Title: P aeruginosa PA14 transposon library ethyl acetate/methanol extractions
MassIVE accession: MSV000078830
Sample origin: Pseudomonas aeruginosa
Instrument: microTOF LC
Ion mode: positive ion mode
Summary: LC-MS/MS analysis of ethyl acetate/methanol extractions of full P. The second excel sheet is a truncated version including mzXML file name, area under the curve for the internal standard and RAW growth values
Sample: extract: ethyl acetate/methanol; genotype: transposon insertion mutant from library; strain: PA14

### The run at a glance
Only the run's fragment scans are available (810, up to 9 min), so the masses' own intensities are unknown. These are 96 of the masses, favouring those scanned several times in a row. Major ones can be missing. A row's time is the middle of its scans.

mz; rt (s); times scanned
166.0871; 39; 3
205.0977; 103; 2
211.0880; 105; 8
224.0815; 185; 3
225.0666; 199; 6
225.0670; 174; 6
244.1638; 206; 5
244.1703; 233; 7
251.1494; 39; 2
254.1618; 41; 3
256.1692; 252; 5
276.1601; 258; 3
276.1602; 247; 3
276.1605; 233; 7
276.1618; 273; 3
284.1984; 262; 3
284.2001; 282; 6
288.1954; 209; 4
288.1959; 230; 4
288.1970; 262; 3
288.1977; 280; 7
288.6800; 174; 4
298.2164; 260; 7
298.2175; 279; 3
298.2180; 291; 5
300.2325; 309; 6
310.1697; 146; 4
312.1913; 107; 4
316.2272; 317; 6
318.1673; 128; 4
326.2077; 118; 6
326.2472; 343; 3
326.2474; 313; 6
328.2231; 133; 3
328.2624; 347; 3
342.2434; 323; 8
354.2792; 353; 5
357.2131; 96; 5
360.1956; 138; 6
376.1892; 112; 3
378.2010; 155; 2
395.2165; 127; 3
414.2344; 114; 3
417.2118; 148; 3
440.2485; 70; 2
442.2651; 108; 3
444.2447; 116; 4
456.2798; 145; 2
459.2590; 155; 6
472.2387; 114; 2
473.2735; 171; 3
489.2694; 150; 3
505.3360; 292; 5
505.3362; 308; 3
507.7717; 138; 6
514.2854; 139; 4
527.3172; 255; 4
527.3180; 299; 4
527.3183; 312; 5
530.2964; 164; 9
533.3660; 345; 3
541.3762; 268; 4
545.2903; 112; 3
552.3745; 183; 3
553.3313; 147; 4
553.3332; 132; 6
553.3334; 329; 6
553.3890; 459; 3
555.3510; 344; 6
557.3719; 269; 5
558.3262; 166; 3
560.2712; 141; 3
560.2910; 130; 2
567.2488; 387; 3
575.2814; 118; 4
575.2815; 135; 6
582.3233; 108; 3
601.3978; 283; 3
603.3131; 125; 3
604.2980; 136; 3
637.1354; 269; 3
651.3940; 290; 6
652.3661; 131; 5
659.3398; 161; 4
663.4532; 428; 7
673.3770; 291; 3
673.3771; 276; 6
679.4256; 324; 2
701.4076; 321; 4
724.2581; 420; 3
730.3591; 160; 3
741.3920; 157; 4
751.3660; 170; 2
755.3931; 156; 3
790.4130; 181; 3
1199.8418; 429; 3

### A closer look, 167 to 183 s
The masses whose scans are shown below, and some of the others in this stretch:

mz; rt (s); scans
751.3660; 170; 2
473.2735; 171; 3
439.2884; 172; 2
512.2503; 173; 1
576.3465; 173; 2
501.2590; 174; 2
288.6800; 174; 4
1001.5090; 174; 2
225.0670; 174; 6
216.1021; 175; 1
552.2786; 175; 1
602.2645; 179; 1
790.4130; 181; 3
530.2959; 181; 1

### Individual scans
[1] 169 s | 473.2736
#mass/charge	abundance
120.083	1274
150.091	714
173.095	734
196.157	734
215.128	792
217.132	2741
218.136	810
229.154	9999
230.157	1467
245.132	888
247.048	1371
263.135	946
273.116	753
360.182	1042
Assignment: Likely formula C25H36N4O5 ([M+H]+, ion C25H37N4O5+). This scan alone may not settle the call. Confidence 0.73.
Annotated peaks:
- m/z 150.091 C9H12NO+
- m/z 173.095 C12H13O+
- m/z 229.154 C11H21N2O3+
- m/z 245.132 C19H17+
- m/z 263.135 C9H19N4O5+
- m/z 273.116 C10H17N4O5+
- m/z 360.182 C20H26NO5+
Structure candidates for C25H36N4O5 [M+H]+, most likely first:
- CCC(C)C(NC(=O)C1CCCN1C(=O)C(Cc1ccccc1)NC(=O)C1CCCN1)C(=O)O (in silico), p=0.14
- something else, p=0.86

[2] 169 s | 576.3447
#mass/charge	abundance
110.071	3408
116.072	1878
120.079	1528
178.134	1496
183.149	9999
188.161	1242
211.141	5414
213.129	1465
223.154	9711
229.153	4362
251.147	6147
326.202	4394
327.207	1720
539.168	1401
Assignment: Best ion formula, uncertain: C29H46N5O7+. Another ion of the same compound would help confirm this. Confidence 0.55.
Annotated peaks:
- m/z 110.071 C5H8N3+
- m/z 116.072 C5H10NO2+
- m/z 120.079 C8H10N+
- m/z 178.134 C10H16N3+
- m/z 183.149 C10H19N2O+
- m/z 211.141 C6H19N4O4+
- m/z 213.129 C15H17O+
- m/z 229.153 C11H21N2O3+
- m/z 326.202 C11H28N5O6+

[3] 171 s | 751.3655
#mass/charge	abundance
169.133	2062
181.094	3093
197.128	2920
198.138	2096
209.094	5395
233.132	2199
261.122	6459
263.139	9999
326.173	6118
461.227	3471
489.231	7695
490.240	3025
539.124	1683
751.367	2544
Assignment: Best ion formula, uncertain: C38H51N6O10+. This scan alone may not settle the call. Confidence 0.64.
Annotated peaks:
- m/z 169.133 C9H17N2O+
- m/z 181.094 C4H13N4O4+
- m/z 197.128 C10H17N2O2+
- m/z 233.132 C18H17+
- m/z 263.139 C14H19N2O3+
- m/z 751.367 C38H51N6O10+ precursor
Structure candidates for C38H50N6O10 [M+H]+, most likely first:
- CC(C)C(NC(=O)C1CCCN1C(=O)C(N)Cc1ccc(O)cc1)C(=O)NC(CCC(=O)O)C(=O)N1CCCC1C(=O)NC(Cc1ccccc1)C(=O)O, p=0.42
- something else, p=0.58

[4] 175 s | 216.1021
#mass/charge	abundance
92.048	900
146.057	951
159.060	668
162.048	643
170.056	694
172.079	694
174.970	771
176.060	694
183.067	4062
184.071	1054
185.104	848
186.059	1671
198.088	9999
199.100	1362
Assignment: Best ion formula, uncertain: C13H14NO2+. This scan alone may not settle the call.

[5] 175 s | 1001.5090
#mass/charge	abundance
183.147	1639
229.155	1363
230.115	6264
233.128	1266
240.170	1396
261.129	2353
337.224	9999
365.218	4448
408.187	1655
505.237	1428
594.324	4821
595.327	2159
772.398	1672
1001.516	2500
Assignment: Tentatively CCC(C)C(NC(=O)C1CCCN1C(=O)CNC(=O)C1CCCN1C(=O)C(Cc1ccccc1)NC(=O)C1CCCN1C(=O)C(N)Cc1ccc(O)cc1)C(=O)N1CCCC1C(=O)NC(CC(N)=O)C(=O)O or a related isomer (C50H68N10O12, [M+H]+). Confidence 0.51.
Annotated peaks:
- m/z 229.155 C11H21N2O3+
- m/z 1001.516 C50H69N10O12+ precursor
Structure candidates for C50H68N10O12 [M+H]+, most likely first:
- CCC(C)C(NC(=O)C1CCCN1C(=O)CNC(=O)C1CCCN1C(=O)C(Cc1ccccc1)NC(=O)C1CCCN1C(=O)C(N)Cc1ccc(O)cc1)C(=O)N1CCCC1C(=O)NC(CC(N)=O)C(=O)O, p=0.30
- something else, p=0.70

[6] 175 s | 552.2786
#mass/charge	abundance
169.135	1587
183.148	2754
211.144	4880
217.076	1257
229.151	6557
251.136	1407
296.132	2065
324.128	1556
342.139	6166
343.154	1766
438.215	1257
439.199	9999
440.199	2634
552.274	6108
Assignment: Best ion formula, uncertain: C27H39N5NaO6+. Another ion of the same compound would help confirm this. Confidence 0.66.
Annotated peaks:
- m/z 169.135 C9H17N2O+
- m/z 229.151 C9H22N2NaO3+
- m/z 552.274 C27H39N5NaO6+ precursor

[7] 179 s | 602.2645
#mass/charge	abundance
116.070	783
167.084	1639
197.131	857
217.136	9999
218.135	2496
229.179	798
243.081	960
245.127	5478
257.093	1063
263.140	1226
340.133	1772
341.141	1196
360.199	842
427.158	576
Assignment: Likely formula C29H39N5O7S ([M+H]+, ion C29H40N5O7S+). This scan alone may not settle the call. Confidence 0.87.
Annotated peaks:
- m/z 116.070 C5H10NO2+
- m/z 197.131 C15H17+
- m/z 229.179 C13H25O3+
Structure candidates for C29H39N5O7S [M+H]+, most likely first:
- CSCCC(NC(=O)C1CCC(=O)N1)C(=O)N1CCCC1C(=O)NC(Cc1ccccc1)C(=O)N1CCCC1C(=O)O (in silico), p=0.18
- something else, p=0.82

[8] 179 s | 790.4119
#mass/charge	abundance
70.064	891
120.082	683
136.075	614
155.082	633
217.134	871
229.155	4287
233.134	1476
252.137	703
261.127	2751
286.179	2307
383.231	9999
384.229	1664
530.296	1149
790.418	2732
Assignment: Tentatively CCC(C)C(NC(=O)C1CCCN1C(=O)CNC(=O)C1CCCN1C(=O)C(Cc1ccccc1)NC(=O)C1CCCN1C(=O)C(N)Cc1ccc(O)cc1)C(=O)O or a related isomer (C41H55N7O9, [M+H]+). Confidence 0.66.
Annotated peaks:
- m/z 70.064 C4H8N+
- m/z 120.082 C8H10N+
- m/z 136.075 C8H10NO+
- m/z 155.082 C7H11N2O2+
- m/z 217.134 C13H17N2O+
- m/z 229.155 C11H21N2O3+
- m/z 261.127 C19H17O+
- m/z 790.418 C41H56N7O9+ precursor

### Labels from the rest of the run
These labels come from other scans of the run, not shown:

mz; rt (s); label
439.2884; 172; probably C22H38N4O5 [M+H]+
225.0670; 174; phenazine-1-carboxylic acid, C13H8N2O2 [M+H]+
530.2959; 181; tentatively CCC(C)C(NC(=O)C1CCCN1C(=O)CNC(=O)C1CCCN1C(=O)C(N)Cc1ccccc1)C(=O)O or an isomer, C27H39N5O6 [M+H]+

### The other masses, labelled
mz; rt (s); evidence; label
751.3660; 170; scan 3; tentatively C38H51N6O10+
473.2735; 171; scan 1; probably C25H36N4O5 [M+H]+
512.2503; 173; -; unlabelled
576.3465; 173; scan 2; tentatively C29H46N5O7+
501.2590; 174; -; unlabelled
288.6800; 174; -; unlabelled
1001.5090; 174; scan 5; tentatively CCC(C)C(NC(=O)C1CCCN1C(=O)CNC(=O)C1CCCN1C(=O)C(Cc1ccccc1)NC(=O)C1CCCN1C(=O)C(N)Cc1ccc(O)cc1)C(=O)N1CCCC1C(=O)NC(CC(N)=O)C(=O)O or an isomer, C50H68N10O12 [M+H]+
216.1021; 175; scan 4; tentatively C13H14NO2+
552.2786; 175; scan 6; tentatively C27H39N5NaO6+
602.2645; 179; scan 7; probably C29H39N5O7S [M+H]+
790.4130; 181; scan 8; tentatively CCC(C)C(NC(=O)C1CCCN1C(=O)CNC(=O)C1CCCN1C(=O)C(Cc1ccccc1)NC(=O)C1CCCN1C(=O)C(N)Cc1ccc(O)cc1)C(=O)O or an isomer, C41H55N7O9 [M+H]+